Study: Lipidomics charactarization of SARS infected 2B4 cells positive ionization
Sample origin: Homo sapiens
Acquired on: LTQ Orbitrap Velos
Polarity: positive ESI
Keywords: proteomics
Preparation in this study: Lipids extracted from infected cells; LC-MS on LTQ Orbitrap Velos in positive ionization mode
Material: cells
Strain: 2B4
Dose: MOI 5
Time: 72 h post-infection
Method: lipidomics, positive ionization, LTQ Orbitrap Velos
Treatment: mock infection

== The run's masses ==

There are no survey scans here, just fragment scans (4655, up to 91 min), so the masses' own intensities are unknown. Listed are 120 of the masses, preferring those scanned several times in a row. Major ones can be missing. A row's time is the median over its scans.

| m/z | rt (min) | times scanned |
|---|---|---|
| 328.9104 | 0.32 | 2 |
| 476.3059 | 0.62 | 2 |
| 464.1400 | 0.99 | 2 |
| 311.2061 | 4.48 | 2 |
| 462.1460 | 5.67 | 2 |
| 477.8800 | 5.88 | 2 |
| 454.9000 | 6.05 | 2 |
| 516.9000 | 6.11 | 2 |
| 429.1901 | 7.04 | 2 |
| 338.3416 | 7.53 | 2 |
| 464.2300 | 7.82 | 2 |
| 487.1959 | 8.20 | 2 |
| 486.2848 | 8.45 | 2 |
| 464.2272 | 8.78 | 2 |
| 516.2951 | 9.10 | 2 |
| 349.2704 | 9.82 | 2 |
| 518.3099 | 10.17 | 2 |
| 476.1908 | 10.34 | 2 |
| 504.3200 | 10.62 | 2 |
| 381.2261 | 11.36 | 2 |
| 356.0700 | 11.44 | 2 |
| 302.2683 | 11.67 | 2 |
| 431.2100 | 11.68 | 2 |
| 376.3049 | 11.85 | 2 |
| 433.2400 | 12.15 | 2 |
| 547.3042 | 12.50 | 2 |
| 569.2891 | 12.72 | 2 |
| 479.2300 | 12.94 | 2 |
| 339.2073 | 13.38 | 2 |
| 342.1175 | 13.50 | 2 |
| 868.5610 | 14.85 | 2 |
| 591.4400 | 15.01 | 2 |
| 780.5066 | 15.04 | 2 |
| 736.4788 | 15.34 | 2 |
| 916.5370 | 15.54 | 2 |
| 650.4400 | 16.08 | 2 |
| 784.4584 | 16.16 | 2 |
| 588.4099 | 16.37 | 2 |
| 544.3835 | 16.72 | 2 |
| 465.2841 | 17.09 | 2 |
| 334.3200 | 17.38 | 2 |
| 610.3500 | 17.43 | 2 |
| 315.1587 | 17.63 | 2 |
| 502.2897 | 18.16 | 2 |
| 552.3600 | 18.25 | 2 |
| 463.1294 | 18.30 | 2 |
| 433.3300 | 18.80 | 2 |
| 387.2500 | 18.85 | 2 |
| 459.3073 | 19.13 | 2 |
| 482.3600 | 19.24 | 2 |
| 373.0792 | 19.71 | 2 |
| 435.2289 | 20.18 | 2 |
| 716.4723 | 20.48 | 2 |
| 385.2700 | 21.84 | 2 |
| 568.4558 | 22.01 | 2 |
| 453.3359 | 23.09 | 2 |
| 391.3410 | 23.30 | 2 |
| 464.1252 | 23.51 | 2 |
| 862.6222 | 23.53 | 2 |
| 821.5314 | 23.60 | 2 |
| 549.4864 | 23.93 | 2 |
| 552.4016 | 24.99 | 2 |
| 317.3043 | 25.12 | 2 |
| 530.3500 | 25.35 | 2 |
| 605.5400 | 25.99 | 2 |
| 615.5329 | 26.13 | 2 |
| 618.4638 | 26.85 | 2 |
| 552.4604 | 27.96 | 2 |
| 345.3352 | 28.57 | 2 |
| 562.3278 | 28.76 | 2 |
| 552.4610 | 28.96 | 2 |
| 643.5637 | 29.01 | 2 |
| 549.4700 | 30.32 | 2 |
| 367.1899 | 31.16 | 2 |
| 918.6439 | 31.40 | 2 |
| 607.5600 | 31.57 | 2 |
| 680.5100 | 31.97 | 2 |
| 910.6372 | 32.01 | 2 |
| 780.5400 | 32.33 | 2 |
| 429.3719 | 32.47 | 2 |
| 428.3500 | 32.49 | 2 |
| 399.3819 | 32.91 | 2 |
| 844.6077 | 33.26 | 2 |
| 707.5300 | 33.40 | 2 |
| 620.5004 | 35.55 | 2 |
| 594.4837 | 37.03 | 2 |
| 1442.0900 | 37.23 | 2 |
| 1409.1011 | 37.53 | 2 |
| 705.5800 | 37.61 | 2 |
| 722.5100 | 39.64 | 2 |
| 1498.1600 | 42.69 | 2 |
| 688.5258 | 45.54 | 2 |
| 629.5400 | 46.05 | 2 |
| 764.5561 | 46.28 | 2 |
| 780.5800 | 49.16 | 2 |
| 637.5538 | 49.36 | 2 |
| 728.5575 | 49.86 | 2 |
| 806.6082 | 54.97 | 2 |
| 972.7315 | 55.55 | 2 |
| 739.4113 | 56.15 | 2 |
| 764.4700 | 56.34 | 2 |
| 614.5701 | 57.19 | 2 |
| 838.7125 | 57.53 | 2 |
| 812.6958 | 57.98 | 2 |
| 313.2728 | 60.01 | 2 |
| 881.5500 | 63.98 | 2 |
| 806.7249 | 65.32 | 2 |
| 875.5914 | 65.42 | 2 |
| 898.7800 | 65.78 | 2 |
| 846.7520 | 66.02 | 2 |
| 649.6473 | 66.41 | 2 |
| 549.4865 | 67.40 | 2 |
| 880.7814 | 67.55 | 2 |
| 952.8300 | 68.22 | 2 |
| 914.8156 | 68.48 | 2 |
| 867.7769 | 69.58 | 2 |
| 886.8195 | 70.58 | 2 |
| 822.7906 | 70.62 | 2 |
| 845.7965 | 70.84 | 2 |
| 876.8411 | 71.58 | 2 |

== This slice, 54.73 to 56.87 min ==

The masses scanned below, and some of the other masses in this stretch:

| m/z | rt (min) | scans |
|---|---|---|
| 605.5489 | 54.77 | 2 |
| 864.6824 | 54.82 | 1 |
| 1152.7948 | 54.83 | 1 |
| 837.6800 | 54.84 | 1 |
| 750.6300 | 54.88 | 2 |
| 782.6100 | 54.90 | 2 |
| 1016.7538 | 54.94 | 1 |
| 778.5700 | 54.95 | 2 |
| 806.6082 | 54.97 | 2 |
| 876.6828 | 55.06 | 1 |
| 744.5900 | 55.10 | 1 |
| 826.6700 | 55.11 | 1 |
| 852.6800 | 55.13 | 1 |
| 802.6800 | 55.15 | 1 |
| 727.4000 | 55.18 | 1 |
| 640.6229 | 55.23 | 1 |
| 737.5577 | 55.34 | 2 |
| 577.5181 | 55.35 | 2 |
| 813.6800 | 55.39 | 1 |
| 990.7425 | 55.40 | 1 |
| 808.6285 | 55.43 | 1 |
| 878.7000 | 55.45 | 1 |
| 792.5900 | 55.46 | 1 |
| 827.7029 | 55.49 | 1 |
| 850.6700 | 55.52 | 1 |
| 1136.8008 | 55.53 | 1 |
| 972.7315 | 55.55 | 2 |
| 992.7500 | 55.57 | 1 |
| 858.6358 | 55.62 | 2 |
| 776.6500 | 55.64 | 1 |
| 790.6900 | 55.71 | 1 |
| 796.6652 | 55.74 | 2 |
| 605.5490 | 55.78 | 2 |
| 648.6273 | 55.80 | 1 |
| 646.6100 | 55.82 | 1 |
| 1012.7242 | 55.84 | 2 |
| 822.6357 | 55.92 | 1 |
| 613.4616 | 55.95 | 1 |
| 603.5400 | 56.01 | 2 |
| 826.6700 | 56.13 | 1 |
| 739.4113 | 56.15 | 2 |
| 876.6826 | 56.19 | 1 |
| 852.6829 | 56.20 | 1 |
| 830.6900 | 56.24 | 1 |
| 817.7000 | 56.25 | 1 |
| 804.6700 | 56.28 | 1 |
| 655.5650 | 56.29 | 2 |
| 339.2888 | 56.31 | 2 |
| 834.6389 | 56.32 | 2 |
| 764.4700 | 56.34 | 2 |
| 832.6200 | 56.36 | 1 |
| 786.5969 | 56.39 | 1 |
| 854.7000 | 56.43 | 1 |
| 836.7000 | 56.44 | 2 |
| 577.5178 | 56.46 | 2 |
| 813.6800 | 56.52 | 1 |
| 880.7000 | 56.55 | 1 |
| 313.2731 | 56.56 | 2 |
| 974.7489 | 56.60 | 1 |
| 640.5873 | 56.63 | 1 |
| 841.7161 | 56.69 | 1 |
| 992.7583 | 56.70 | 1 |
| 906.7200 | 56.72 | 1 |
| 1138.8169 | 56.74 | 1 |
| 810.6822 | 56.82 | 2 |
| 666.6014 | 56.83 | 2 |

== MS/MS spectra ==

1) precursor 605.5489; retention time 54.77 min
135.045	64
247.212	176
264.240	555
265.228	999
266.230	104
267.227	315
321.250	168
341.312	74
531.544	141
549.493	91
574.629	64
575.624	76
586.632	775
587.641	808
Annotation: The ion is C39H73O4+. This scan alone may not settle the call. Some main peaks are unassigned, so the spectrum may be mixed.

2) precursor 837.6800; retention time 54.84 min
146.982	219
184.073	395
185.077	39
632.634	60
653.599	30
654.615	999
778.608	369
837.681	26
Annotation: Likely the lipid SM 42:1;O2 (C47H95N2O6P, [M+Na]+).
Peaks: m/z 146.982 C2H5NaO4P+; m/z 778.608 C44H86NNaO6P+ (C3H9N lost); m/z 837.681 precursor

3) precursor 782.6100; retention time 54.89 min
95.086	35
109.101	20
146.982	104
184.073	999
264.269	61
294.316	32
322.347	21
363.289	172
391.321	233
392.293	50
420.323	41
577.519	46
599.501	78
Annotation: Ion formula probably C45H85NO7P+.
Peaks: m/z 184.073 C5H15NO4P+; m/z 264.269 C18H34N+; m/z 363.289 C23H39O3+; m/z 391.321 C25H43O3+; m/z 420.323 C22H47NO4P+; m/z 577.519 C37H69O4+; m/z 599.501 C39H67O4+

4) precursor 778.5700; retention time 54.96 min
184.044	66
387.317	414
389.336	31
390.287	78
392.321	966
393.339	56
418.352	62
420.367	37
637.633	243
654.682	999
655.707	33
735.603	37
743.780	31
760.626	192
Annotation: The ion is C45H81NO7P+. This scan alone may not settle the call. Some main peaks are unassigned, so the spectrum may be mixed.

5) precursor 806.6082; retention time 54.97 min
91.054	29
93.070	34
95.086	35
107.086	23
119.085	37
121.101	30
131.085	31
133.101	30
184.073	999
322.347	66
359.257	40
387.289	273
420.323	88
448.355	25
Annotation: Ion formula probably C47H85NO7P+.
Peaks: m/z 184.073 C5H15NO4P+; m/z 322.347 C22H44N+; m/z 359.257 C23H35O3+; m/z 387.289 C25H39O3+; m/z 420.323 C22H47NO4P+

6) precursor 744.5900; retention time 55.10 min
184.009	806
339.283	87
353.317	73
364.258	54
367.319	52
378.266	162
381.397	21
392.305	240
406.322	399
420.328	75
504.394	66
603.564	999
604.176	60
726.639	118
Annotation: Ion formula probably C42H83NO7P+.
Peaks: m/z 367.319 C23H43O3+

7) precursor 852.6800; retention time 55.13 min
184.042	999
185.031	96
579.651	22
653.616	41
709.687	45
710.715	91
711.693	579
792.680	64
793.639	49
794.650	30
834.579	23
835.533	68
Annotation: Ion formula probably C50H95NO7P+. This scan alone may not settle the call.

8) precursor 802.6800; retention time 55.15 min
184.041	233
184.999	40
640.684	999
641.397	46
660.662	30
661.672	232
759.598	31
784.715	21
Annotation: Ion formula probably C46H92NO9+. This scan alone may not settle the call.

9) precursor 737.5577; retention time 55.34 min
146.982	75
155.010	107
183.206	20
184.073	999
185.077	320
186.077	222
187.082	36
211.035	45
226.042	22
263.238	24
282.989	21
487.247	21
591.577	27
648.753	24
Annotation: Likely the lipid SM 37:5;O2 (C42H77N2O6P, [M+H]+).
Peaks: m/z 155.010 C3H8O5P+; m/z 184.073 C5H15NO4P+

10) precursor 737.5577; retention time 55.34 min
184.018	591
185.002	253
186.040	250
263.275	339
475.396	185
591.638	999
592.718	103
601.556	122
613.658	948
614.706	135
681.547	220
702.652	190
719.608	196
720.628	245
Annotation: Ion formula probably C42H78N2O6P+. This scan alone may not settle the call. Some main peaks are unassigned, so the spectrum may be mixed.

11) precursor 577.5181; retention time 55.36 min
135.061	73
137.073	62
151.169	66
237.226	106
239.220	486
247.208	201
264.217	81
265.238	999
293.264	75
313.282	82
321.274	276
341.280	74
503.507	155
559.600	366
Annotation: The ion is C37H69O4+. This scan alone may not settle the call. Some main peaks are unassigned, so the spectrum may be mixed.

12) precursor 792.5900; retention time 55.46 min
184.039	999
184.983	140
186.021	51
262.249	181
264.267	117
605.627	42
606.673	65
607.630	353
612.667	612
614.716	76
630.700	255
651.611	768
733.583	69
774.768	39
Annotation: A weak lead: PC O-38:6, C46H82NO7P, [M+H]+.

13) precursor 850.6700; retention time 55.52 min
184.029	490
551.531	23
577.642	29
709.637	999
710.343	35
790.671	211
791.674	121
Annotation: Ion formula probably C50H93NO7P+. This scan alone may not settle the call.
Peaks: m/z 184.029 C8H9O3P+•

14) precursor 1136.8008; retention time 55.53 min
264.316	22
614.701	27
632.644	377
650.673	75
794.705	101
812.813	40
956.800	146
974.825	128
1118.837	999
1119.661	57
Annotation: Ion formula probably C60H114NO18+. This scan alone may not settle the call. Some main peaks are unassigned, so the spectrum may be mixed.

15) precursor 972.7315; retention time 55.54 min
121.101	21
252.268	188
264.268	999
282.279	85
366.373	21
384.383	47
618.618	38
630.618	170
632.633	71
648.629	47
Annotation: C54H102NO13+; most likely C54H101NO13 as [M+H]+. No structure assigned. Likely class: Sphingolipids.
Peaks: m/z 252.268 C17H34N+; m/z 264.268 C18H34N+; m/z 282.279 C18H36NO+; m/z 384.383 C24H50NO2+; m/z 630.618 C42H80NO2+; m/z 632.633 C42H82NO2+; m/z 648.629 C42H82NO3+

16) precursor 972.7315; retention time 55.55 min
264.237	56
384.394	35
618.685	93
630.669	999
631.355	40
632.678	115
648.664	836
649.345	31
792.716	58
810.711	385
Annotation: C54H102NO13+; most likely C54H101NO13 as [M+H]+. No structure assigned. Likely class: Sphingolipids. This scan alone may not settle the call.
Peaks: m/z 648.664 C43H86NO2+; m/z 810.711 C53H94O5+•

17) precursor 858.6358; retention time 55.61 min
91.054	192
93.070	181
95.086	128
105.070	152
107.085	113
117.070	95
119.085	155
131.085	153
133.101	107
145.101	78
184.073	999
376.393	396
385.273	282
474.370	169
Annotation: The ion is C51H89NO7P+. Likely class: Glycerophospholipids.
Peaks: m/z 91.054 C7H7+; m/z 93.070 C7H9+; m/z 95.086 C7H11+; m/z 105.070 C8H9+; m/z 107.085 C8H11+; m/z 117.070 C9H9+; m/z 119.085 C9H11+; m/z 131.085 C10H11+; m/z 133.101 C10H13+; m/z 145.101 C11H13+; m/z 184.073 C5H15NO4P+; m/z 376.393 C26H50N+; m/z 385.273 C25H37O3+; m/z 474.370 C26H53NO4P+

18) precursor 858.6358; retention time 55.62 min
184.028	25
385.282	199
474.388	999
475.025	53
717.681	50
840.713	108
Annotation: The ion is C51H89NO7P+. This scan alone may not settle the call.

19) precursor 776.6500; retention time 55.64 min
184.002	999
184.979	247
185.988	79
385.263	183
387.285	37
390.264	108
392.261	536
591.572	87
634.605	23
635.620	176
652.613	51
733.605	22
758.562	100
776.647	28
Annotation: Ion formula probably C44H91NO7P+. This scan alone may not settle the call.

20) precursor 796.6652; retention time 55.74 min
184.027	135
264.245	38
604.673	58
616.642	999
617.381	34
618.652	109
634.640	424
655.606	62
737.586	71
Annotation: A weak lead: HexCer 41:2;O2, C47H89NO8, [M+H]+. This scan alone may not settle the call.
Peaks: m/z 604.673 C42H86N+; m/z 616.642 C42H82NO+; m/z 618.652 C42H84NO+; m/z 634.640 C46H82+•

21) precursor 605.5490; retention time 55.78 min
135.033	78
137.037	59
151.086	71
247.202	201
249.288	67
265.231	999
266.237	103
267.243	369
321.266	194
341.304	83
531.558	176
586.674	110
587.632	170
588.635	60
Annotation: The ion is C39H73O4+. This scan alone may not settle the call.

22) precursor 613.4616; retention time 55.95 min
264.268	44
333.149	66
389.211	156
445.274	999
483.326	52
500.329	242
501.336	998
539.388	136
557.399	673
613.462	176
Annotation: Ranked ion formulas (unconfirmed): C42H61O3+, score 0.51. Top candidate: [M+H]+ of C42H60O3. Under C42H61O3+: assigned product ions: 557.399 C38H53O3+, 539.388 C38H51O2+, 501.336 C34H45O3+, 483.326 C34H43O2+, 445.274 C30H37O3+, 389.211 C26H29O3+, 333.149 C22H21O3+. Neutral losses: C4H8 to 557.399.

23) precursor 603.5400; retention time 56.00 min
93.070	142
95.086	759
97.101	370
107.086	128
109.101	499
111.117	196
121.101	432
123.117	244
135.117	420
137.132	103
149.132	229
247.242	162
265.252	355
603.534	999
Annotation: Ranked ion formulas (unconfirmed): C33H71N4O5+, score 0.10. Fragments with one fitting formula: 149.132 C11H17+, 137.132 C10H17+, 135.117 C10H15+, 123.117 C9H15+, 121.101 C9H13+, 111.117 C8H15+, 109.101 C8H13+, 107.086 C8H11+, 97.101 C7H13+, 95.086 C7H11+, 93.070 C7H9+.

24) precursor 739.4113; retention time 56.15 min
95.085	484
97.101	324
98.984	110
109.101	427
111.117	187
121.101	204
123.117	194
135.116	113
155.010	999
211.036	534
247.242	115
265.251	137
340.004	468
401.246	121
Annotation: Fragments with one fitting formula: 123.117 C9H15+, 121.101 C9H13+, 111.117 C8H15+, 109.101 C8H13+, 97.101 C7H13+, 95.085 C7H11+.

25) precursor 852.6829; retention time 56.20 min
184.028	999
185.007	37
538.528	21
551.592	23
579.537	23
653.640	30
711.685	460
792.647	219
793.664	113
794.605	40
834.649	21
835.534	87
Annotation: Ion formula probably C50H95NO7P+. This scan alone may not settle the call.
Peaks: m/z 184.028 C8H9O3P+•; m/z 794.605 C46H85NO7P+ (C4H10 lost)

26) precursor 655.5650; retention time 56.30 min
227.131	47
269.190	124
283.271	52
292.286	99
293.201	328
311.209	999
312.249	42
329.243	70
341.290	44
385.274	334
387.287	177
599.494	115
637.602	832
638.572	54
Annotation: The ion is C43H75O4+. This scan alone may not settle the call. Some main peaks are unassigned, so the spectrum may be mixed.

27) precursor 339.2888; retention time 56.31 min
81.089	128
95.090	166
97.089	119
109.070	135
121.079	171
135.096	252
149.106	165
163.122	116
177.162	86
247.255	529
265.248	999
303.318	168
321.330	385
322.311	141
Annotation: The ion is C21H39O3+. This scan alone may not settle the call. Some main peaks are unassigned, so the spectrum may be mixed.

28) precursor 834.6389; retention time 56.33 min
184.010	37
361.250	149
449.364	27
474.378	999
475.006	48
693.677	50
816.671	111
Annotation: The ion is C49H89NO7P+. This scan alone may not settle the call.

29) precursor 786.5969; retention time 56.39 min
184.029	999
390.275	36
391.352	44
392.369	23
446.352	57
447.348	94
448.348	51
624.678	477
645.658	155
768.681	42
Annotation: Ion formula probably C44H85NO8P+. This scan alone may not settle the call.
Peaks: m/z 184.029 C8H9O3P+•; m/z 447.348 C28H47O4+

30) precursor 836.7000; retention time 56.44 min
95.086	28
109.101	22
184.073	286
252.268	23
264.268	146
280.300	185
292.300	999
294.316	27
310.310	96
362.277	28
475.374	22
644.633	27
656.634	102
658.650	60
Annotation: A weak lead: HexCer 44:3;O2, C50H93NO8, [M+H]+.
Peaks: m/z 264.268 C18H34N+; m/z 280.300 C19H38N+; m/z 292.300 C20H38N+; m/z 310.310 C20H40NO+; m/z 656.634 C44H82NO2+; m/z 658.650 C44H84NO2+

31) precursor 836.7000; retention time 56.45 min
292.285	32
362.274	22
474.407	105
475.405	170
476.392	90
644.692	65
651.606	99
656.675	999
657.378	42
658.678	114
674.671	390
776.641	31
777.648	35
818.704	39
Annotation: The ion is C50H94NO8+. This scan alone may not settle the call.

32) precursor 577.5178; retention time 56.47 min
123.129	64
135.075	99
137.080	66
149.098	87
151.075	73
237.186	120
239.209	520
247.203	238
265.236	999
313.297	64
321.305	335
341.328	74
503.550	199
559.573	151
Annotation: The ion is C37H69O4+. This scan alone may not settle the call. Some main peaks are unassigned, so the spectrum may be mixed.

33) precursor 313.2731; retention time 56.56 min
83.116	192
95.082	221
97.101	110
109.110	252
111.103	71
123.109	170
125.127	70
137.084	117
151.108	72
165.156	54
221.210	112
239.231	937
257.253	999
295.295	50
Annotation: Ion formula probably C19H37O3+. Some main peaks are unassigned, so the spectrum may be mixed.

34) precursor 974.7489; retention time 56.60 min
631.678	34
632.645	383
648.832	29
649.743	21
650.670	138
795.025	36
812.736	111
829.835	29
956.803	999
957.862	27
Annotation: Ion formula probably C54H104NO13+. This scan alone may not settle the call. Some main peaks are unassigned, so the spectrum may be mixed.

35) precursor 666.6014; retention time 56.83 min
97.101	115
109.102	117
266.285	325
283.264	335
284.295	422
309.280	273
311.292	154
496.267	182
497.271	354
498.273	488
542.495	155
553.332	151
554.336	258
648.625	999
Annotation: Ion formula probably C41H80NO5+. This scan alone may not settle the call. Some main peaks are unassigned, so the spectrum may be mixed.

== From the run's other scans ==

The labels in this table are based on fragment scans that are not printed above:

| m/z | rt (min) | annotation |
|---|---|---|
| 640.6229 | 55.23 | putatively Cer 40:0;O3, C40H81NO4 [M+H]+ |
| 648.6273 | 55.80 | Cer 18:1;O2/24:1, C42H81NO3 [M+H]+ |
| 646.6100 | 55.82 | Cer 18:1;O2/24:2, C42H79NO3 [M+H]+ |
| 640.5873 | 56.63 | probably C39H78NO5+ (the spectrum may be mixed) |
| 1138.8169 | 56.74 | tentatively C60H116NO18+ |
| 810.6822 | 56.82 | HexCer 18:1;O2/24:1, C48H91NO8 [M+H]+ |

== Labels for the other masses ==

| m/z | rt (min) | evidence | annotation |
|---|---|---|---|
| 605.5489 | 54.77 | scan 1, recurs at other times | probably C39H73O4+ (the spectrum may be mixed) (perhaps background, or a peak's tail) |
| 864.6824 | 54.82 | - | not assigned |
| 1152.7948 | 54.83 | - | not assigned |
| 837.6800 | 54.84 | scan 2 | likely SM 42:1;O2, C47H95N2O6P [M+Na]+ |
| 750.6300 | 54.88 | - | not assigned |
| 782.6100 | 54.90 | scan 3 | tentatively C45H85NO7P+ |
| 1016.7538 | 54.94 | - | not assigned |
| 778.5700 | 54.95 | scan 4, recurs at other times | probably C45H81NO7P+ (the spectrum may be mixed) (perhaps background, or a peak's tail) |
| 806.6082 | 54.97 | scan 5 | tentatively C47H85NO7P+ |
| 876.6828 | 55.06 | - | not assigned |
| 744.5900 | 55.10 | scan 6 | tentatively C42H83NO7P+ |
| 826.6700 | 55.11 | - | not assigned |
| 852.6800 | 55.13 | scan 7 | tentatively C50H95NO7P+ |
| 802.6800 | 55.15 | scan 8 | tentatively C46H92NO9+ |
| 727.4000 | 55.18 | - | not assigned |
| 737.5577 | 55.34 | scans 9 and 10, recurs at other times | likely SM 37:5;O2, C42H77N2O6P [M+H]+ (perhaps background, or a peak's tail) |
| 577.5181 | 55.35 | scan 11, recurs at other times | probably C37H69O4+ (the spectrum may be mixed) (perhaps background, or a peak's tail) |
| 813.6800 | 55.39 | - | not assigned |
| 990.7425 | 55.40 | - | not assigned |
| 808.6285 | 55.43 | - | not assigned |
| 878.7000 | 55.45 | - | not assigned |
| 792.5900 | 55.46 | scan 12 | tentatively PC O-38:6, C46H82NO7P [M+H]+ |
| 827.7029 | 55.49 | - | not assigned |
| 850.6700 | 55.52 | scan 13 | tentatively C50H93NO7P+ |
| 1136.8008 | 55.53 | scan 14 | tentatively C60H114NO18+ (the spectrum may be mixed) |
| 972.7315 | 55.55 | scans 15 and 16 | probably C54H101NO13 [M+H]+ |
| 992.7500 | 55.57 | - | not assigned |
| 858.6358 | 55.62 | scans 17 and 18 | C51H89NO7P+ |
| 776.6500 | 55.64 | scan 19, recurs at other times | tentatively C44H91NO7P+ (perhaps background, or a peak's tail) |
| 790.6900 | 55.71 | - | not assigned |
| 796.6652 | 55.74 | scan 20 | tentatively HexCer 41:2;O2, C47H89NO8 [M+H]+ |
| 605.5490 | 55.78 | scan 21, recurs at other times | probably C39H73O4+ (perhaps background, or a peak's tail) |
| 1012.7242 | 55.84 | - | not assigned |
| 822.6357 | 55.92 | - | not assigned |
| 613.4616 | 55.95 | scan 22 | not assigned |
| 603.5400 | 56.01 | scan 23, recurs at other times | not assigned (perhaps background, or a peak's tail) |
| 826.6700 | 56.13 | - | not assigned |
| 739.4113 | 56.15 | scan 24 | not assigned |
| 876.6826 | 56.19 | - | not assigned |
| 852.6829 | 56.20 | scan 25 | tentatively C50H95NO7P+ |
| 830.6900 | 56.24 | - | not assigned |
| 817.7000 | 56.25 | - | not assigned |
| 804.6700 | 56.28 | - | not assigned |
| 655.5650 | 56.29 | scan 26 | probably C43H75O4+ (the spectrum may be mixed) |
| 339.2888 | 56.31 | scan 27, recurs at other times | probably C21H39O3+ (the spectrum may be mixed) (perhaps background, or a peak's tail) |
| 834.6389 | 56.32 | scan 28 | probably C49H89NO7P+ |
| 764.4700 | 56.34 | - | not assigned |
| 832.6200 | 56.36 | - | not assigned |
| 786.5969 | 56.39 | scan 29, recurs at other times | tentatively C44H85NO8P+ (perhaps background, or a peak's tail) |
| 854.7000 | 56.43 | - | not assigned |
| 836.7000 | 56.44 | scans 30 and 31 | tentatively HexCer 44:3;O2, C50H93NO8 [M+H]+ |
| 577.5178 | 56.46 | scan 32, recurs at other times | probably C37H69O4+ (the spectrum may be mixed) (perhaps background, or a peak's tail) |
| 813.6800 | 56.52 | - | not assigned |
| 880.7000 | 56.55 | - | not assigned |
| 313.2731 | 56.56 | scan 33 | tentatively C19H37O3+ (the spectrum may be mixed) |
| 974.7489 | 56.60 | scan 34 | tentatively C54H104NO13+ (the spectrum may be mixed) |
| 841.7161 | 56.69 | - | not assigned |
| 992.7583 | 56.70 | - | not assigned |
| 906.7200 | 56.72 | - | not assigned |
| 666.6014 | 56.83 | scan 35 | tentatively C41H80NO5+ (the spectrum may be mixed) |